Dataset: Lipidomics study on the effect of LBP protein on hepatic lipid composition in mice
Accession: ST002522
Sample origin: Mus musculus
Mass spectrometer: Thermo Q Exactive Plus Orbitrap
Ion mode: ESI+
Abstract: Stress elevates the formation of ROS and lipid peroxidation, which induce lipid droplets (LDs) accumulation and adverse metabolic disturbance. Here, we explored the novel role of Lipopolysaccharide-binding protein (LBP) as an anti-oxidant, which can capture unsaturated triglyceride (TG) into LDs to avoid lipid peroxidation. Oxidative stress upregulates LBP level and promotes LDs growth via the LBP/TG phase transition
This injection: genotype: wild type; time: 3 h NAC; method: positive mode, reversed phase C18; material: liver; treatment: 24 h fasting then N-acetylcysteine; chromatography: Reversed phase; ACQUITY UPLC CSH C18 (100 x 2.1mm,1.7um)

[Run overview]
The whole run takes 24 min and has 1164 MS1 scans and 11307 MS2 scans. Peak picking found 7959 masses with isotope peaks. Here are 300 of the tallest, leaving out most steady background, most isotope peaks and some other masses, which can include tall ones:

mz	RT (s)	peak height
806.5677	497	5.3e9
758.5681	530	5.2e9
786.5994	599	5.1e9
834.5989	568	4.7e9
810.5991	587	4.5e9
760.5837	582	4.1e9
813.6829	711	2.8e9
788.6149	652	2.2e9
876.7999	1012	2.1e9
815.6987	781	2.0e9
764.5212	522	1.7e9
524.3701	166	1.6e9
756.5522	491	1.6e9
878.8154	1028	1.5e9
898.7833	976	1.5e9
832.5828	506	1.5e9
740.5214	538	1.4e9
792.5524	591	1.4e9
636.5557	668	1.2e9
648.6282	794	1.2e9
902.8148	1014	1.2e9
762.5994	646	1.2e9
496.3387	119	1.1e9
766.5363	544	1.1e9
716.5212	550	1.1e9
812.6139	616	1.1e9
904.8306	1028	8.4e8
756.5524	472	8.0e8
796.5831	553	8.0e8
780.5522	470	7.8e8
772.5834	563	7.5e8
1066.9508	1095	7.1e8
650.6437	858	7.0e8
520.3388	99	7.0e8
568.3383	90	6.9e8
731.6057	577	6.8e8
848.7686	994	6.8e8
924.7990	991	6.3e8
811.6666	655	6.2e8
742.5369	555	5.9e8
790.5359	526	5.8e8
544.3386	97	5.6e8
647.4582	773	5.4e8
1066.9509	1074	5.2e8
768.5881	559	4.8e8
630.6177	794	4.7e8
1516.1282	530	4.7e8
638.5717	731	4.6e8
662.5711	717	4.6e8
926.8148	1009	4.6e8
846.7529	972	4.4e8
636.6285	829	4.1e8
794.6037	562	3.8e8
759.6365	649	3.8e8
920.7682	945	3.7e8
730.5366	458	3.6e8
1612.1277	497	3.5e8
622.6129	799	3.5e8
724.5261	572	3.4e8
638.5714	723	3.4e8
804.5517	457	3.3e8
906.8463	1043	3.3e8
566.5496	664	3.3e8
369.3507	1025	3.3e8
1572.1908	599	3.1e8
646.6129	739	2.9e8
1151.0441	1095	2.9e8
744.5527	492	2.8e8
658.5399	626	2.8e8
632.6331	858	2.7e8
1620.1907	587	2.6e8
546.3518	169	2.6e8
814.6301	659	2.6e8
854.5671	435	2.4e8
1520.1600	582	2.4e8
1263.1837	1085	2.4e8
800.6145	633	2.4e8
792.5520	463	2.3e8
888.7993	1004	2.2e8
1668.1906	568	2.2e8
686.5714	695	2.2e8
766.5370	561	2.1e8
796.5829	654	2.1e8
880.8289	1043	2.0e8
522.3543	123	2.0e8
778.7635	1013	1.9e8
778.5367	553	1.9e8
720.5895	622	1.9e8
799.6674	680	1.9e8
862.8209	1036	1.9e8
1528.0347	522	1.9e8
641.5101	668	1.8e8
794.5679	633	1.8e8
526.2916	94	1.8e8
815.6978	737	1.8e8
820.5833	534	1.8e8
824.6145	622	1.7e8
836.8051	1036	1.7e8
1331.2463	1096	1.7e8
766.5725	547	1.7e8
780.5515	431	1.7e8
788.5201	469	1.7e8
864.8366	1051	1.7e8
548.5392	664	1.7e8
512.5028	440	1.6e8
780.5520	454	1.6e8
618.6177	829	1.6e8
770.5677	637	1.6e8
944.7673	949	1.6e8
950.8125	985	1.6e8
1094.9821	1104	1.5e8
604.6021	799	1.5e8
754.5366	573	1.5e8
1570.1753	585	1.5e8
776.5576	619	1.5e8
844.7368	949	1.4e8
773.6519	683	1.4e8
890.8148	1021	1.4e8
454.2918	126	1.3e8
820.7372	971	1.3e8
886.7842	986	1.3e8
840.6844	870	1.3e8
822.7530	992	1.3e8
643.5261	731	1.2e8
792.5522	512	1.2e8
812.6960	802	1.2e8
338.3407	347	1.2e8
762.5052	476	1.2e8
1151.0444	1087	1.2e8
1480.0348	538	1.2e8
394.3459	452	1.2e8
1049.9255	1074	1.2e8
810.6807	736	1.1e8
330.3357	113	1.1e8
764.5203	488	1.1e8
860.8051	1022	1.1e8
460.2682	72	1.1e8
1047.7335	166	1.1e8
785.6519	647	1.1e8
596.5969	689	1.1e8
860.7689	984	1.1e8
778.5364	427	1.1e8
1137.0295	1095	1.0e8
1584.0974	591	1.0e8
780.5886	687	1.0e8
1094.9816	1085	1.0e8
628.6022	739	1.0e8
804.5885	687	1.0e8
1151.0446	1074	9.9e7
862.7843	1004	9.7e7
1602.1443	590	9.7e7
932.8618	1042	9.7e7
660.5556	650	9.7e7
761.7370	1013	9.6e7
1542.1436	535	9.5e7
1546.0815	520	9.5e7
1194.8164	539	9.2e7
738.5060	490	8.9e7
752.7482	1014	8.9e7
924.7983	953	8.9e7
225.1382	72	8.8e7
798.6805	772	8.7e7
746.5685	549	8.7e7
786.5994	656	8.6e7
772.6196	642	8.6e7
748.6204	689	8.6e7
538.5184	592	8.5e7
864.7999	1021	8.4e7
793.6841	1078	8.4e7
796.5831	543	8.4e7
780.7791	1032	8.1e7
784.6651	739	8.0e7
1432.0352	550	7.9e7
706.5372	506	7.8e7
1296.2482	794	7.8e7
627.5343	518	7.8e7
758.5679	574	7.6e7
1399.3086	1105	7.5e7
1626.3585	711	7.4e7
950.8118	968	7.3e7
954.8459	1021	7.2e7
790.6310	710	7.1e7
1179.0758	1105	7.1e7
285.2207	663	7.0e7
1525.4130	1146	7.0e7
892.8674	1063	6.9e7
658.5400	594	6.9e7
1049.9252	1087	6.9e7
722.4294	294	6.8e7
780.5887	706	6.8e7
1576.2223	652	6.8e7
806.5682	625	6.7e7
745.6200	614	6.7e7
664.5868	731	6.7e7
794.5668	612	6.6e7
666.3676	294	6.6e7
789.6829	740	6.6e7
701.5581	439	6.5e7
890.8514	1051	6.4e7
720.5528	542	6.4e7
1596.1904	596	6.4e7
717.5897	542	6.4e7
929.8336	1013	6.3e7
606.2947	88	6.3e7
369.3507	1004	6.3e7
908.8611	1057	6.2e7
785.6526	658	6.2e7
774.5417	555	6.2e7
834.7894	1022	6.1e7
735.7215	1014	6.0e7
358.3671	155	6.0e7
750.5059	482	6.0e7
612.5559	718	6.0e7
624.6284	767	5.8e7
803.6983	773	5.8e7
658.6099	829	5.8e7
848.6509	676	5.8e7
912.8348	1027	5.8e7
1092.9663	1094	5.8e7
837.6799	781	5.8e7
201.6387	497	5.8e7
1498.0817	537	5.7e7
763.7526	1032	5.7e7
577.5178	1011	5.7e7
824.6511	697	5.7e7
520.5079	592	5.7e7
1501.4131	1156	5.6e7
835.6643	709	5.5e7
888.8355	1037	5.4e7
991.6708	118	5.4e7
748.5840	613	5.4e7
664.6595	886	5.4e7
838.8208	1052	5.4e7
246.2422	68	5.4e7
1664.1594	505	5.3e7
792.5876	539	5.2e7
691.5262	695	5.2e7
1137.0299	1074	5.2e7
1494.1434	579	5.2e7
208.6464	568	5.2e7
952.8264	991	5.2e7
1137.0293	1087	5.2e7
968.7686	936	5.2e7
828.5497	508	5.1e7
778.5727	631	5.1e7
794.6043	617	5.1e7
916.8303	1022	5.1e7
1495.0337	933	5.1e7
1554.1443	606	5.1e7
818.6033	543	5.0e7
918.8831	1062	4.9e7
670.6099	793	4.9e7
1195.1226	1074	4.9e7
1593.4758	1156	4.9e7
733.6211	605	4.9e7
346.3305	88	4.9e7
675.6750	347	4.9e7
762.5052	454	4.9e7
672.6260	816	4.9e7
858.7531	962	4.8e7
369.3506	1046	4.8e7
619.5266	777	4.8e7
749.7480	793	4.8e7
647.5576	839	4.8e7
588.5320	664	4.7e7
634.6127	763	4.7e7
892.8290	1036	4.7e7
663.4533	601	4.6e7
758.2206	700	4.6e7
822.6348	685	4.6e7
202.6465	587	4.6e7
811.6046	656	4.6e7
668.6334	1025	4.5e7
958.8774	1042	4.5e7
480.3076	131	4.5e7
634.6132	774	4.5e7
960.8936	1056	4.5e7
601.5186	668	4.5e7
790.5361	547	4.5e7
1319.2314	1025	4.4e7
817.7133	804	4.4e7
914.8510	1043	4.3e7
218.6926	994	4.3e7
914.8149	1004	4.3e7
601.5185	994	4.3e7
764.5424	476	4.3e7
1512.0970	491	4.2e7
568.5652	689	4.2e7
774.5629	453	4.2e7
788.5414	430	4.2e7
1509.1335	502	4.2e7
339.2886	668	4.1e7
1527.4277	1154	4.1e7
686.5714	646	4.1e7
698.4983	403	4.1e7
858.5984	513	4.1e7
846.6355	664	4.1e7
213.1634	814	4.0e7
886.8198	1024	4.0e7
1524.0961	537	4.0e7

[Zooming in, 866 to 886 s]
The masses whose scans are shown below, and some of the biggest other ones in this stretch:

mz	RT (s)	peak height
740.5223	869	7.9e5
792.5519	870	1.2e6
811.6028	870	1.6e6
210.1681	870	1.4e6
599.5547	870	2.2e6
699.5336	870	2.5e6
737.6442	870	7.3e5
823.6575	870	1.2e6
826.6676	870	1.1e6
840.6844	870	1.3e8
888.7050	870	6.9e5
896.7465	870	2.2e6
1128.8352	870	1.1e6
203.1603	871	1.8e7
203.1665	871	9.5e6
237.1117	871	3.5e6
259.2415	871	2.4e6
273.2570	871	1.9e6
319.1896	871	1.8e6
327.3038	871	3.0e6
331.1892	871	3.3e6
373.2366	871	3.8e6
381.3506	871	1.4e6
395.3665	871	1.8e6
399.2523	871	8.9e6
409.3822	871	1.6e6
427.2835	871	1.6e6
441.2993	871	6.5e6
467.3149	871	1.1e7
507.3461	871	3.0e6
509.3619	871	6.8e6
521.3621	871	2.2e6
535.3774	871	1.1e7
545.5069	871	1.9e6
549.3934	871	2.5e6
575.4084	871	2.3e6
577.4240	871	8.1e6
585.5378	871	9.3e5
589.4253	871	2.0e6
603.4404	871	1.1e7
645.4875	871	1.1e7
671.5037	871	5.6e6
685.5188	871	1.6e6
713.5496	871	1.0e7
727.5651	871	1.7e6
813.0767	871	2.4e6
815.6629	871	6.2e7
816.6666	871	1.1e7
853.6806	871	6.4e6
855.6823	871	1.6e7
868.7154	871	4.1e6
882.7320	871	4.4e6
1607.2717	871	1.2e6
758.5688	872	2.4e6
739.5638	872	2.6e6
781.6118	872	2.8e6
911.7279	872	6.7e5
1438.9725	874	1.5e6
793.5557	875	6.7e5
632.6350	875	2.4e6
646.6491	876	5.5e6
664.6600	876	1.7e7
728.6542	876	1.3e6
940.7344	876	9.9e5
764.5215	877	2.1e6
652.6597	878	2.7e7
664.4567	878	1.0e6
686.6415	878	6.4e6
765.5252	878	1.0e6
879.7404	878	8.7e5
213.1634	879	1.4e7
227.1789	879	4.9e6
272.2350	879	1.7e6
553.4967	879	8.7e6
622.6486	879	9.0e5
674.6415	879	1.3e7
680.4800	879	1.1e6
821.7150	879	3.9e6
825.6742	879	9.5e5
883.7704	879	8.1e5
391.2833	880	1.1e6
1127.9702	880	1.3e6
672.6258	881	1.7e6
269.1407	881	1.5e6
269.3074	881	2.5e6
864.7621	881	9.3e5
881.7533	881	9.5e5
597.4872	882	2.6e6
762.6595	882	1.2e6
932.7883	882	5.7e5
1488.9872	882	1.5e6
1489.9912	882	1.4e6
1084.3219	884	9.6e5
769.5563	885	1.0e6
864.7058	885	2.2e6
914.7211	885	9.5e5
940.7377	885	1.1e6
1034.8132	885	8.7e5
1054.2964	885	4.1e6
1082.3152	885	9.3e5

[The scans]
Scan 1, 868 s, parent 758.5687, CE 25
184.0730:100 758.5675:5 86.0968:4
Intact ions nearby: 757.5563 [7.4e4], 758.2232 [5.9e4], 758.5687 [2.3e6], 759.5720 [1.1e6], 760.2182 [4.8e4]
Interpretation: Lipid PC 34:2 (C42H80NO8P, [M+H]+); chains and positions are not fixed. Estimated probability 0.99.
Peak formulas, by exact mass: 758.5675 = C42H81NO8P+ (precursor); 184.0730 = C5H15NO4P+

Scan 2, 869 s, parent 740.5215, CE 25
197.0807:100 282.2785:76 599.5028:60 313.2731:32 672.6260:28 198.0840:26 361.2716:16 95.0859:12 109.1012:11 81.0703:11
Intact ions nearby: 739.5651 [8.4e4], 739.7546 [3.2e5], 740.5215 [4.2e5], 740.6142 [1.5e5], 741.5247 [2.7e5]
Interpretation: phosphatidylethanolamine; PE 36:4; C41H74NO8P; [M+H]+.
Peak formulas, by exact mass: 599.5028 = C39H67O4+; 313.2731 = C19H37O3+; 282.2785 = C18H36NO+; 197.0807 = C10H13O4+; 109.1012 = C8H13+; 95.0859 = C7H11+; 81.0703 = C6H9+

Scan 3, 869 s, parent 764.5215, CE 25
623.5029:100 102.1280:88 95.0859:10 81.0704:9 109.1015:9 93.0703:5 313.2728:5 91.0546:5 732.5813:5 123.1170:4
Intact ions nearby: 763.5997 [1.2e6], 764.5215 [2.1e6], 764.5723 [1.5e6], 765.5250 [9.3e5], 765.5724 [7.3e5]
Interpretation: [M+H]+ of PE 38:6, C43H74NO8P (rule-based lipid annotation).
Peak formulas, by exact mass: 313.2728 = C19H37O3+; 123.1170 = C9H15+; 109.1015 = C8H13+; 102.1280 = C6H16N+; 95.0859 = C7H11+; 93.0703 = C7H9+; 91.0546 = C7H7+; 81.0704 = C6H9+

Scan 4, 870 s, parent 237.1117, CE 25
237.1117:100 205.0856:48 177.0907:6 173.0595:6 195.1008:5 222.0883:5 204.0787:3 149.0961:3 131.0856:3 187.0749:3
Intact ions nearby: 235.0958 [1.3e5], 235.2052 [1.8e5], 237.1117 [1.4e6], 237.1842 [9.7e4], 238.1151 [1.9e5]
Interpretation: Composition C13H17O4+; not identified further. Estimated probability 1.00.
Peak formulas, by exact mass: 237.1117 = C13H17O4+ (precursor); 205.0856 = C12H13O3+ (CH4O lost); 187.0749 = C12H11O2+; 177.0907 = C11H13O2+ (C2H4O2 lost); 173.0595 = C11H9O2+; 149.0961 = C10H13O+ (C3H4O3 lost); 131.0856 = C10H11+

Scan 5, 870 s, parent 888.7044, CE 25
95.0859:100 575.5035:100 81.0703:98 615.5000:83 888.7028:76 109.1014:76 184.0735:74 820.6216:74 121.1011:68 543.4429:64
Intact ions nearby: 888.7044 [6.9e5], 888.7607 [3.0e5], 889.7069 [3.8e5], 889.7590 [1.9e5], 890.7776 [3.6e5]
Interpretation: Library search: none. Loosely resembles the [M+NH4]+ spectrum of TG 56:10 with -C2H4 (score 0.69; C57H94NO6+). No confident formula. Fragments with one fitting formula: 121.1011 C9H13+, 109.1014 C8H13+, 95.0859 C7H11+, 81.0703 C6H9+.

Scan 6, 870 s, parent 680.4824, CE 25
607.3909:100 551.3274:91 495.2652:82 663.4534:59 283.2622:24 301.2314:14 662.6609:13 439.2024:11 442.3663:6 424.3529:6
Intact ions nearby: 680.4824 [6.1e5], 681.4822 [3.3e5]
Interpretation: [M+NH4]+ of C42H63O4P; probably Tris(2,4-di-tert-butylphenyl)phosphate, CC(C)(C)c1ccc(OP(=O)(Oc2ccc(C(C)(C)C)cc2C(C)(C)C)Oc2ccc(C(C)(C)C)cc2C(C)(C)C)c(C(C)(C)C)c1 or a near isomer. Estimated probability 0.75.
Peak formulas, by exact mass: 663.4534 = C42H64O4P+ (NH3 lost); 607.3909 = C38H56O4P+ (C4H11N lost); 551.3274 = C34H48O4P+; 495.2652 = C30H40O4P+; 439.2024 = C26H32O4P+
Structure candidates for C42H63O4P [M+NH4]+, most likely first: Tris(2,4-di-tert-butylphenyl)phosphate, CC(C)(C)c1ccc(OP(=O)(Oc2ccc(C(C)(C)C)cc2C(C)(C)C)Oc2ccc(C(C)(C)C)cc2C(C)(C)C)c(C(C)(C)C)c1: 0.35; tris(3,5-ditert-butylphenyl) phosphate, CC(C)(C)c1cc(OP(=O)(Oc2cc(C(C)(C)C)cc(C(C)(C)C)c2)Oc2cc(C(C)(C)C)cc(C(C)(C)C)c2)cc(C(C)(C)C)c1: 0.04; none of these: 0.61

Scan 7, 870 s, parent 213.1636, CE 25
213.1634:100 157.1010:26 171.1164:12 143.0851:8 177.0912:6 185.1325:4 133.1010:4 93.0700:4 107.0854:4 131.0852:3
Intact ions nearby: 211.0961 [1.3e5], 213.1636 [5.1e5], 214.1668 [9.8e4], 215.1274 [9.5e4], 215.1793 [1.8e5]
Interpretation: Composition C16H21+; not identified further. Estimated probability 1.00.
Peak formulas, by exact mass: 213.1634 = C16H21+ (precursor); 185.1325 = C14H17+ (C2H4 lost); 171.1164 = C13H15+ (C3H6 lost); 157.1010 = C12H13+ (C4H8 lost); 143.0851 = C11H11+ (C5H10 lost); 133.1010 = C10H13+ (C6H8 lost); 131.0852 = C10H11+ (C6H10 lost); 107.0854 = C8H11+; 93.0700 = C7H9+

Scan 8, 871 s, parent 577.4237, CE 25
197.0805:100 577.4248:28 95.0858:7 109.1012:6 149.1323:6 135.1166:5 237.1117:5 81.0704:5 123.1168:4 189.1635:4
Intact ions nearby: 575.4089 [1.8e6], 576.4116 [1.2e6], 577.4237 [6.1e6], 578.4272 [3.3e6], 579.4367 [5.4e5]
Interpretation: Composition C38H57O4+; not identified further. Estimated probability 0.96.
Peak formulas, by exact mass: 577.4248 = C38H57O4+ (precursor); 237.1117 = C13H17O4+; 197.0805 = C10H13O4+; 189.1635 = C14H21+; 149.1323 = C11H17+; 135.1166 = C10H15+; 123.1168 = C9H15+; 109.1012 = C8H13+; 95.0858 = C7H11+; 81.0704 = C6H9+

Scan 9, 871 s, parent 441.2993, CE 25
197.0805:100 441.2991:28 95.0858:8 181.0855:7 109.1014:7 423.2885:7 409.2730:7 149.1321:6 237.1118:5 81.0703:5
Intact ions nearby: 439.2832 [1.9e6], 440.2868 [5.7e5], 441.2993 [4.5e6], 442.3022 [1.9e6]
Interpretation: Ion formula probably C28H41O4+. Estimated probability 0.89.
Peak formulas, by exact mass: 441.2991 = C28H41O4+ (precursor); 423.2885 = C28H39O3+ (H2O lost); 409.2730 = C27H37O3+ (CH4O lost); 237.1118 = C13H17O4+; 197.0805 = C10H13O4+; 181.0855 = C10H13O3+; 149.1321 = C11H17+; 109.1014 = C8H13+; 95.0858 = C7H11+; 81.0703 = C6H9+

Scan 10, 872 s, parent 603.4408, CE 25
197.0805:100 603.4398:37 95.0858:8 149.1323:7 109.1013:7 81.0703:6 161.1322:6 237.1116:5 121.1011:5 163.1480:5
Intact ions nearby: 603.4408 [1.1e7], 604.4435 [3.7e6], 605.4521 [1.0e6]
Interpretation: Ion formula probably C40H59O4+. Estimated probability 0.59.
Peak formulas, by exact mass: 603.4398 = C40H59O4+ (precursor); 237.1116 = C13H17O4+; 197.0805 = C10H13O4+; 163.1480 = C12H19+; 161.1322 = C12H17+; 149.1323 = C11H17+; 121.1011 = C9H13+; 109.1013 = C8H13+; 95.0858 = C7H11+; 81.0703 = C6H9+

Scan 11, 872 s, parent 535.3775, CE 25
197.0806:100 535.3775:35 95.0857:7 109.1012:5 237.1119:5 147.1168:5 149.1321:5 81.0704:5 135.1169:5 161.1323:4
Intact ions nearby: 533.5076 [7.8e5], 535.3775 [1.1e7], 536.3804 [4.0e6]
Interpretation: Ion formula probably C35H51O4+. Estimated probability 0.69.
Peak formulas, by exact mass: 535.3775 = C35H51O4+ (precursor); 237.1119 = C13H17O4+; 197.0806 = C10H13O4+; 161.1323 = C12H17+; 149.1321 = C11H17+; 147.1168 = C11H15+; 135.1169 = C10H15+; 109.1012 = C8H13+; 95.0857 = C7H11+; 81.0704 = C6H9+

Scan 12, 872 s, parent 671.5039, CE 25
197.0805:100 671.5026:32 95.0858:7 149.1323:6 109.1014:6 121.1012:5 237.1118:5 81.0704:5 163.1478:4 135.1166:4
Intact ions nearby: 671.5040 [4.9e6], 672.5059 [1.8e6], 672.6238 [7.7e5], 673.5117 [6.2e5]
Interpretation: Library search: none. Candidate ion formulas, none certain: C45H67O4+ 0.44; C33H71N2O11+ 0.13. Fragments with one fitting formula: 149.1323 C11H17+, 109.1014 C8H13+, 95.0858 C7H11+.

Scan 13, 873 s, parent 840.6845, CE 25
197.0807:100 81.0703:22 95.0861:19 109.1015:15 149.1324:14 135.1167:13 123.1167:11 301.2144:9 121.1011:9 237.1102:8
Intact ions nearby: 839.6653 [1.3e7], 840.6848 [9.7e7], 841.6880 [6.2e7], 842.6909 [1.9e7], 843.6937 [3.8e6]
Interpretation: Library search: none. No confident formula. Fragments with one fitting formula: 149.1324 C11H17+, 135.1167 C10H15+, 123.1167 C9H15+, 121.1011 C9H13+, 109.1015 C8H13+, 95.0861 C7H11+, 81.0703 C6H9+.

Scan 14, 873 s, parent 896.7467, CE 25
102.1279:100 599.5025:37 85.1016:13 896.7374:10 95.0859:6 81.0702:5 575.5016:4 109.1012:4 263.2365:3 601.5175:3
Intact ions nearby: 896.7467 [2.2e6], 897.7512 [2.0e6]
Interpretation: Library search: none. No confident formula. Fragments with one fitting formula: 102.1279 C6H16N+, 95.0859 C7H11+, 85.1016 C6H13+, 81.0702 C6H9+.

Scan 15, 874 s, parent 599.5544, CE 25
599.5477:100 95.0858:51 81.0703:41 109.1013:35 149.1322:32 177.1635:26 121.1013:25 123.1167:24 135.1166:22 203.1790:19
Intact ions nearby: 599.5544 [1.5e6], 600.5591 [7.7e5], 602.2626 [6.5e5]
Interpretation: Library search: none. Candidate ion formulas, none certain: C44H71+ 0.90. If C44H71+: assigned ions: 203.1790 C15H23+, 177.1635 C13H21+, 149.1322 C11H17+, 135.1166 C10H15+, 123.1167 C9H15+, 121.1013 C9H13+, 109.1013 C8H13+, 95.0858 C7H11+, 81.0703 C6H9+.

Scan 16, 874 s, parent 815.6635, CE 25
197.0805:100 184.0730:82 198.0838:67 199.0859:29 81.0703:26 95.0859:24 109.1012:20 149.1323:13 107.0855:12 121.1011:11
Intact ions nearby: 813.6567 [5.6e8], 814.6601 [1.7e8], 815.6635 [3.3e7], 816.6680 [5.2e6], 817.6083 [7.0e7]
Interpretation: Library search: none. No confident formula. Fragments with one fitting formula: 149.1323 C11H17+, 121.1011 C9H13+, 109.1012 C8H13+, 107.0855 C8H11+, 95.0859 C7H11+, 81.0703 C6H9+.

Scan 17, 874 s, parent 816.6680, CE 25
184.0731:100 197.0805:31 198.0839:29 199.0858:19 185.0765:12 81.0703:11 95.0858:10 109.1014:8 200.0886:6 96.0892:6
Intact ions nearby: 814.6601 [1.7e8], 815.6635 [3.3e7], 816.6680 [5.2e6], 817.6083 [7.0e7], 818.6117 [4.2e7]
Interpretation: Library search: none. No confident formula. Fragments with one fitting formula: 109.1014 C8H13+, 95.0858 C7H11+, 81.0703 C6H9+.

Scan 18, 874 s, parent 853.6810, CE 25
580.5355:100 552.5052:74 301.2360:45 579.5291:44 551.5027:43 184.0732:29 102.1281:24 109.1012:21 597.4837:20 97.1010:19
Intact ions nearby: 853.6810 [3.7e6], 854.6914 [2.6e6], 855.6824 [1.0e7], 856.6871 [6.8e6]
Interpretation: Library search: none. No confident formula. Fragments with one fitting formula: 109.1012 C8H13+, 102.1281 C6H16N+, 97.1010 C7H13+.

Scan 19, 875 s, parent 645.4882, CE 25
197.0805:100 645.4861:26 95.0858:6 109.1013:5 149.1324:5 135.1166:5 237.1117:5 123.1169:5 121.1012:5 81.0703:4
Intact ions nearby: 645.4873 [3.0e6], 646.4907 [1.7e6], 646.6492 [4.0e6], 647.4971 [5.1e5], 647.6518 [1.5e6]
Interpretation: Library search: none. Candidate ion formulas, none certain: C43H65O4+ 0.73. Top candidate: [M+H]+ of C43H64O4. If C43H65O4+: peaks explained: 237.1117 C13H17O4+, 197.0805 C10H13O4+, 149.1324 C11H17+, 135.1166 C10H15+, 123.1169 C9H15+, 121.1012 C9H13+, 109.1013 C8H13+, 95.0858 C7H11+, 81.0703 C6H9+.

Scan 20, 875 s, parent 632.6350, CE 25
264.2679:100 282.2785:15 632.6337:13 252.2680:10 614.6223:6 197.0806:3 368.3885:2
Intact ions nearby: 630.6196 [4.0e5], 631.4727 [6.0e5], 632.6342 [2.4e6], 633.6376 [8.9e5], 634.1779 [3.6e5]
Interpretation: Cer 18:1;O2/24:0, C42H83NO3, [M+H-H2O]+; ceramide by its class-specific fragments.
Peak formulas, by exact mass: 632.6337 = C42H82NO2+ (precursor); 614.6223 = C42H80NO+ (H2O lost); 282.2785 = C18H36NO+; 264.2679 = C18H34N+; 252.2680 = C17H34N+

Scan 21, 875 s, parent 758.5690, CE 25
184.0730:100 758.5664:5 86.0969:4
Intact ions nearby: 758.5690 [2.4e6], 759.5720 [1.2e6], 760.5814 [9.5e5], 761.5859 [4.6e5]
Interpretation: Lipid PC 34:2 (C42H80NO8P, [M+H]+); chains and positions are not fixed. Estimated probability 0.99.
Peak formulas, by exact mass: 758.5664 = C42H81NO8P+ (precursor); 184.0730 = C5H15NO4P+

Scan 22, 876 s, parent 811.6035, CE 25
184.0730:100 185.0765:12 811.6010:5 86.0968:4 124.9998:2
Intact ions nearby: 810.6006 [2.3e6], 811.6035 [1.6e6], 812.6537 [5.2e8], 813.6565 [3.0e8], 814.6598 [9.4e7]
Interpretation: Lipid PC 38:4 (C46H84NO8P, [M+H]+); chains and positions are not fixed. The selected precursor is its M+1 isotope peak. Estimated probability 0.93.

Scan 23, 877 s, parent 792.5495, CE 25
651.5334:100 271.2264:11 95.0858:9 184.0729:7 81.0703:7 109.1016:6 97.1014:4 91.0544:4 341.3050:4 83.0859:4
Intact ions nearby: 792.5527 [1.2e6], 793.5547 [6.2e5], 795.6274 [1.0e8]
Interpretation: Composition C45H79NO8P+; not identified further.

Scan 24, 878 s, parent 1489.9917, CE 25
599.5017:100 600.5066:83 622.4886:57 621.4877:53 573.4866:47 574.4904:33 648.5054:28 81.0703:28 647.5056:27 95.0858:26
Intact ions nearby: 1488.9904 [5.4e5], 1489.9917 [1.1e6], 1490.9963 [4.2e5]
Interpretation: Ion formula probably C83H144NO17P2+. The selected precursor is its M+1 isotope peak.

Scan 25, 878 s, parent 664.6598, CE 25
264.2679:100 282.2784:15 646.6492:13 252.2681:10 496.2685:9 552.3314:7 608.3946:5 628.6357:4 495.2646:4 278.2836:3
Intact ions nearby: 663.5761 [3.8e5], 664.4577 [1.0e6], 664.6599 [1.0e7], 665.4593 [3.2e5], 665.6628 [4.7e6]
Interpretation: Cer 18:1;O2/25:0, C43H85NO3, [M+H]+; ceramide by its class-specific fragments.
Peak formulas, by exact mass: 646.6492 = C43H84NO2+ (H2O lost); 282.2784 = C18H36NO+; 264.2679 = C18H34N+; 252.2681 = C17H34N+

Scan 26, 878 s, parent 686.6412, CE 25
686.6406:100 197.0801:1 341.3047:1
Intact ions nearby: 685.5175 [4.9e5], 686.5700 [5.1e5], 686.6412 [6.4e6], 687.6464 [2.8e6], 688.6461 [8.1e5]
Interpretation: Comes out with scan 25, and together they fit one molecule, C43H85NO3, as [M+H]+ there and [M+Na]+ here. That would make the ion C43H85NNaO3+.

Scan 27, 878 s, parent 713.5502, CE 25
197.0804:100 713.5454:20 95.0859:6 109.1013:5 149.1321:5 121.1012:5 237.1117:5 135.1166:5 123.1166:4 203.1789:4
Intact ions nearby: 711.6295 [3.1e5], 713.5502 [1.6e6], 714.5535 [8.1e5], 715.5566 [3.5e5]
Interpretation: Ion formula probably C48H73O4+. Estimated probability 0.55.
Peak formulas, by exact mass: 713.5454 = C48H73O4+ (precursor); 237.1117 = C13H17O4+; 197.0804 = C10H13O4+; 149.1321 = C11H17+; 135.1166 = C10H15+; 121.1012 = C9H13+; 109.1013 = C8H13+; 95.0859 = C7H11+

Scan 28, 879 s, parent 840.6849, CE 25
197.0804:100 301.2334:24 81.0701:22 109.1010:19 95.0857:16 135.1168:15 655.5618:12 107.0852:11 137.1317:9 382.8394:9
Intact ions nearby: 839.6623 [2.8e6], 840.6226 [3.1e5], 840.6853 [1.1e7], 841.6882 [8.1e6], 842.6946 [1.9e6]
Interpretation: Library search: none. No confident formula. Fragments with one fitting formula: 135.1168 C10H15+, 109.1010 C8H13+, 107.0852 C8H11+, 95.0857 C7H11+, 81.0701 C6H9+.

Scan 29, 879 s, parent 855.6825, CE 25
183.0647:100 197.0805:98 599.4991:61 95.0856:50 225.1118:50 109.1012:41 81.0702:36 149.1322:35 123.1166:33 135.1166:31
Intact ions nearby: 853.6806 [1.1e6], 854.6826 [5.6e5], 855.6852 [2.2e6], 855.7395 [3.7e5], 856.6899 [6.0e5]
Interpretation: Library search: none. No confident formula. Fragments with one fitting formula: 149.1322 C11H17+, 135.1166 C10H15+, 123.1166 C9H15+, 109.1012 C8H13+, 95.0856 C7H11+, 81.0702 C6H9+.

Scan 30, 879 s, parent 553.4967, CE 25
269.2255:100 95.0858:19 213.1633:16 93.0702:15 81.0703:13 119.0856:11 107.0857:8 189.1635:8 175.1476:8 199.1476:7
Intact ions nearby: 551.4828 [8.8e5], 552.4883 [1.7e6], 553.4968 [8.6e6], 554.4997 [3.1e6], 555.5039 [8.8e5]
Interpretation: Composition C38H65O2+; not identified further.

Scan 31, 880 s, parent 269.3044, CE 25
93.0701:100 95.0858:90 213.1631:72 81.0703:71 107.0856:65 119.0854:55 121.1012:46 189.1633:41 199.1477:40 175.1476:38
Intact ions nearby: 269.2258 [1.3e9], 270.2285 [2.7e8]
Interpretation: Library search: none. No confident formula. The spectrum may be mixed.

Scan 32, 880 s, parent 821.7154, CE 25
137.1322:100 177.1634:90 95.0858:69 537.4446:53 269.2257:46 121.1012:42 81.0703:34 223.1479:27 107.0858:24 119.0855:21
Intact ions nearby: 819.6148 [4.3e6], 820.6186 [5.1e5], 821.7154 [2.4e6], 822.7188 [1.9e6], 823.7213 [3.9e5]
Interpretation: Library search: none. No confident formula. Fragments with one fitting formula: 137.1322 C10H17+, 121.1012 C9H13+, 119.0855 C9H11+, 107.0858 C8H11+, 95.0858 C7H11+, 81.0703 C6H9+.

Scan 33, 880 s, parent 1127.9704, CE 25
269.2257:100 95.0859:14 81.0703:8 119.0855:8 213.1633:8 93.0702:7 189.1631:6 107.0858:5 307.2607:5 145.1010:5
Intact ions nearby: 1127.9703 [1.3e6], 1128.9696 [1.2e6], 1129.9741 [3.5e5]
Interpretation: [2M+Na]+ of C38H64O2; a weak lead is VAE 18:0, CCCCCCCCCCCCCCCCCC(=O)OCC=C(C)C=CC=C(C)C=CC1=C(C)CCCC1(C)C or something close to it. Another ion of the same compound would help confirm this. Estimated probability 0.63.
Peak formulas, by exact mass: 307.2607 = C18H36NaO2+; 213.1633 = C16H21+; 145.1010 = C11H13+; 119.0855 = C9H11+; 107.0858 = C8H11+; 95.0859 = C7H11+; 93.0702 = C7H9+; 81.0703 = C6H9+

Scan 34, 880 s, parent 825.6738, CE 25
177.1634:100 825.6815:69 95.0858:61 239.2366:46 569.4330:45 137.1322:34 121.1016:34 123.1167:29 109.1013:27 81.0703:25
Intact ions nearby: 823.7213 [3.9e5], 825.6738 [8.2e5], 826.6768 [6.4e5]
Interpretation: Ion formula probably C52H90NO6+. The selected precursor is its M+1 isotope peak. Estimated probability 0.77.

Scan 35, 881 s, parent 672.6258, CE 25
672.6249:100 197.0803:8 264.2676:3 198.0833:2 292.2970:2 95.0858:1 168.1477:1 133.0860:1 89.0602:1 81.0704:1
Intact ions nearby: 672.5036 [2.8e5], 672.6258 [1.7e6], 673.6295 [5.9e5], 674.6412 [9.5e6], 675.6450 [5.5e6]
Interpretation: Composition C42H83NNaO3+; not identified further. Another ion of the same compound would help confirm this.

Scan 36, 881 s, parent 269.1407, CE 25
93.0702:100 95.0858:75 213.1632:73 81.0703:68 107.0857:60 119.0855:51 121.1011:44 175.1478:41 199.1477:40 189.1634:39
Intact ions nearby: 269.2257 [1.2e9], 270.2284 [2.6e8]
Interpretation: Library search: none. No confident formula. Fragments with one fitting formula: 121.1011 C9H13+, 119.0855 C9H11+, 107.0857 C8H11+, 95.0858 C7H11+, 93.0702 C7H9+, 81.0703 C6H9+. The spectrum may be mixed.

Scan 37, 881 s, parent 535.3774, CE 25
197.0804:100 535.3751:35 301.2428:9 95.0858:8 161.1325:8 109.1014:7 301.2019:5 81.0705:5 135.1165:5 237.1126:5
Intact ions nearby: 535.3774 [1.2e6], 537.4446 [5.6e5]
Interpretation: Ion formula probably C35H51O4+. Estimated probability 0.69.
Peak formulas, by exact mass: 535.3751 = C35H51O4+ (precursor); 237.1126 = C13H17O4+; 197.0804 = C10H13O4+; 161.1325 = C12H17+; 135.1165 = C10H15+; 109.1014 = C8H13+; 95.0858 = C7H11+; 81.0705 = C6H9+

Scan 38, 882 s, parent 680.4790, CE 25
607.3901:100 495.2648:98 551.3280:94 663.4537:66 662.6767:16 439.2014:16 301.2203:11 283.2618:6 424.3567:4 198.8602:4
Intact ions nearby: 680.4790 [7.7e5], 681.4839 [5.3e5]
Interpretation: [M+NH4]+ of C42H63O4P; probably Tris(2,4-di-tert-butylphenyl)phosphate, CC(C)(C)c1ccc(OP(=O)(Oc2ccc(C(C)(C)C)cc2C(C)(C)C)Oc2ccc(C(C)(C)C)cc2C(C)(C)C)c(C(C)(C)C)c1 or a near isomer. Estimated probability 0.75.
Peak formulas, by exact mass: 663.4537 = C42H64O4P+ (NH3 lost); 607.3901 = C38H56O4P+ (C4H11N lost); 551.3280 = C34H48O4P+; 495.2648 = C30H40O4P+
Structure candidates for C42H63O4P [M+NH4]+, most likely first: Tris(2,4-di-tert-butylphenyl)phosphate, CC(C)(C)c1ccc(OP(=O)(Oc2ccc(C(C)(C)C)cc2C(C)(C)C)Oc2ccc(C(C)(C)C)cc2C(C)(C)C)c(C(C)(C)C)c1: 0.35; tris(3,5-ditert-butylphenyl) phosphate, CC(C)(C)c1cc(OP(=O)(Oc2cc(C(C)(C)C)cc(C(C)(C)C)c2)Oc2cc(C(C)(C)C)cc(C(C)(C)C)c2)cc(C(C)(C)C)c1: 0.04; none of these: 0.61

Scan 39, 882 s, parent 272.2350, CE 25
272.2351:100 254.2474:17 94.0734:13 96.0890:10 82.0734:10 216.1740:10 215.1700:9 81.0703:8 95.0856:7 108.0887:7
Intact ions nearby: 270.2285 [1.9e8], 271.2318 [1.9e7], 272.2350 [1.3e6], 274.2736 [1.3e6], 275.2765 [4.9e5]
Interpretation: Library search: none. No confident formula. Losses from the precursor: C4H8 to 216.1740. Fragments with one fitting formula: 95.0856 C7H11+, 81.0703 C6H9+.

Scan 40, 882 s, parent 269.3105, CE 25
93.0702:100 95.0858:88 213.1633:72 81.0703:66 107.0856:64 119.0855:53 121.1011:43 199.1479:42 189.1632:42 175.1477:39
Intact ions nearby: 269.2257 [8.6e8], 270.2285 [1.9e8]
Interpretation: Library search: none. No confident formula. The spectrum may be mixed.

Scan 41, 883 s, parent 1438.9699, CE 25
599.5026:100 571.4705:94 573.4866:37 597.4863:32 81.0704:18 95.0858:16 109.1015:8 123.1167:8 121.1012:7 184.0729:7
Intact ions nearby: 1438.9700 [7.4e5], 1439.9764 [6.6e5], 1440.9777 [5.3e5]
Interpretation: Ion formula probably C79H142NO17P2+. Much of the strong signal is not assigned to this ion.

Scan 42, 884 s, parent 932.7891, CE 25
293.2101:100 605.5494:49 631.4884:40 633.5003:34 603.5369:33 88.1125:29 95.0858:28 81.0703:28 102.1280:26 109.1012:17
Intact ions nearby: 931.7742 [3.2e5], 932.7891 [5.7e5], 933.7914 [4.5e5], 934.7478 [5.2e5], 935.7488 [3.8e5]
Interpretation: Ion formula probably C57H106NO8+. A better scan would help confirm this. Estimated probability 0.78.
Peak formulas, by exact mass: 633.5003 = C38H67NO6+•; 605.5494 = C39H73O4+; 603.5369 = C39H71O4+; 109.1012 = C8H13+; 95.0858 = C7H11+; 81.0703 = C6H9+

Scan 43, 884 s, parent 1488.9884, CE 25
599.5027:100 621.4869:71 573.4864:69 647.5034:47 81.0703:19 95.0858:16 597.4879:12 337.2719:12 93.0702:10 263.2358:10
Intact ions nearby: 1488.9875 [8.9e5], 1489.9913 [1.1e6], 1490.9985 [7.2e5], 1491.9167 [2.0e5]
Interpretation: Ion formula probably C83H144NO17P2+. Much of the strong signal is not assigned to this ion.

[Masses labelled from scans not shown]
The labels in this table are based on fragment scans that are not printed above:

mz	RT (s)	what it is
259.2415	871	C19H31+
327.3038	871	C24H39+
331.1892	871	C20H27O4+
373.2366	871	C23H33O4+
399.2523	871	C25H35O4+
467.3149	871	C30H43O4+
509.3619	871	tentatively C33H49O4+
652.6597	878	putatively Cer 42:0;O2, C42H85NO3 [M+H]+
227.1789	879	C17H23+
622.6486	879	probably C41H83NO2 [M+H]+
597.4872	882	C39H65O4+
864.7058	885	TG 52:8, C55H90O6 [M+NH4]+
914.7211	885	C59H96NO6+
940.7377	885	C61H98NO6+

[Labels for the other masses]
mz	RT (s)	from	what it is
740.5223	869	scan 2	PE 36:4, C41H74NO8P [M+H]+
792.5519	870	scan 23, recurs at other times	probably C45H79NO8P+ (perhaps background, or a peak's tail)
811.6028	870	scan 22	perhaps an isotope peak of C46H85NO8P+
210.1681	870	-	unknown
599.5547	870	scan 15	unknown
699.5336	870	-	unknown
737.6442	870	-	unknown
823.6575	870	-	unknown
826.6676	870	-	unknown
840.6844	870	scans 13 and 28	unknown
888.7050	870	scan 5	unknown
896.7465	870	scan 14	unknown
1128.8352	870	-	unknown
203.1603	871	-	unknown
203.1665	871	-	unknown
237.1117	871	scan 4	C13H17O4+
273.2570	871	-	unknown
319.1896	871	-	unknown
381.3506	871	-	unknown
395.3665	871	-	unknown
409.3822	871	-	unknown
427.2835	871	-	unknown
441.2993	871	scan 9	tentatively C28H41O4+
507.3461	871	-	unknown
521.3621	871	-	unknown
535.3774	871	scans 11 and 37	tentatively C35H51O4+
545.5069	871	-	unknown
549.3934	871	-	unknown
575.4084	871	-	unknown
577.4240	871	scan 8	C38H57O4+
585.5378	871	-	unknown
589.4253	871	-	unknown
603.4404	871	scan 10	tentatively C40H59O4+
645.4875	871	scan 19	unknown
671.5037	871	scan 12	unknown
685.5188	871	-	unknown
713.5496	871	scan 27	tentatively C48H73O4+
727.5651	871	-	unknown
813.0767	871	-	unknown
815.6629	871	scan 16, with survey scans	probably an isotope peak of 812.6537
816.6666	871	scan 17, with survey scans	probably an isotope peak of 812.6537
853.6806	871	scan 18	unknown
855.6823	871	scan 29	unknown
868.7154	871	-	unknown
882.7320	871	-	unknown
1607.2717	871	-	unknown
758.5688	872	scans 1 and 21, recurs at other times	PC 34:2, C42H80NO8P [M+H]+ (perhaps background, or a peak's tail)
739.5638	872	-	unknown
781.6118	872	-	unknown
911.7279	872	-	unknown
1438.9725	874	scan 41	tentatively C79H142NO17P2+ (the spectrum may be mixed)
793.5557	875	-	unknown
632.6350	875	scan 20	Cer 18:1;O2/24:0, C42H83NO3 [M+H-H2O]+
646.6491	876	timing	probably [M+H-H2O]+ of the molecule that gives 664.6600 (Cer 18:1;O2/25:0)
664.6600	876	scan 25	Cer 18:1;O2/25:0, C43H85NO3 [M+H]+
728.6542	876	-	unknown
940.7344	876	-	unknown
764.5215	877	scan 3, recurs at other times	PE 38:6, C43H74NO8P [M+H]+ (perhaps background, or a peak's tail)
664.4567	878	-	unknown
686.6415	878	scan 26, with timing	probably [M+Na]+ of the molecule that gives 664.6600 (Cer 18:1;O2/25:0)
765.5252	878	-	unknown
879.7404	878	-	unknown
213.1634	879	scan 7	C16H21+
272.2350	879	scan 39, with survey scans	probably an isotope peak of 269.2258
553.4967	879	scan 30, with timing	probably [M+H]+ of the molecule that gives 1127.9702 (tentatively VAE 18:0 or an isomer)
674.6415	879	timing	probably [M+Na]+ of the molecule that gives 652.6597 (putatively Cer 42:0;O2)
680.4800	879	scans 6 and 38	likely Tris(2,4-di-tert-butylphenyl)phosphate or an isomer, C42H63O4P [M+NH4]+, usually a lab contaminant
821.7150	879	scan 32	unknown
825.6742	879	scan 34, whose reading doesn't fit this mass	unknown
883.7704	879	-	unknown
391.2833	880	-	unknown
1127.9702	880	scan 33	tentatively VAE 18:0 or an isomer, C38H64O2 [2M+Na]+
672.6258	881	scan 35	probably C42H83NNaO3+
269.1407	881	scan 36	unknown
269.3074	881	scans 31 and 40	unknown
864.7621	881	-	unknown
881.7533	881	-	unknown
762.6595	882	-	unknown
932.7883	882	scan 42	tentatively C57H106NO8+
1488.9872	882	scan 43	tentatively C83H144NO17P2+ (the spectrum may be mixed)
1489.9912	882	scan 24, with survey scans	probably an isotope peak of 1488.9872
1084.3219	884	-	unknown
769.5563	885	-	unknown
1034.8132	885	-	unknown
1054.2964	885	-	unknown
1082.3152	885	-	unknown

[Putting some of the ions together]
- At 876 s, 3 masses probably come from one molecule, Cer 18:1;O2/25:0 (C43H85NO3): 664.6600 [M+H]+, 686.6415 [M+Na]+ and 646.6491 [M+H-H2O]+.
- At 878 s, 2 masses probably come from one molecule, putatively Cer 42:0;O2 (C42H85NO3): 652.6597 [M+H]+ and 674.6415 [M+Na]+.
- At 880 s, 2 masses probably come from one molecule, tentatively VAE 18:0 or an isomer (C38H64O2): 1127.9702 [2M+Na]+ and 553.4967 [M+H]+.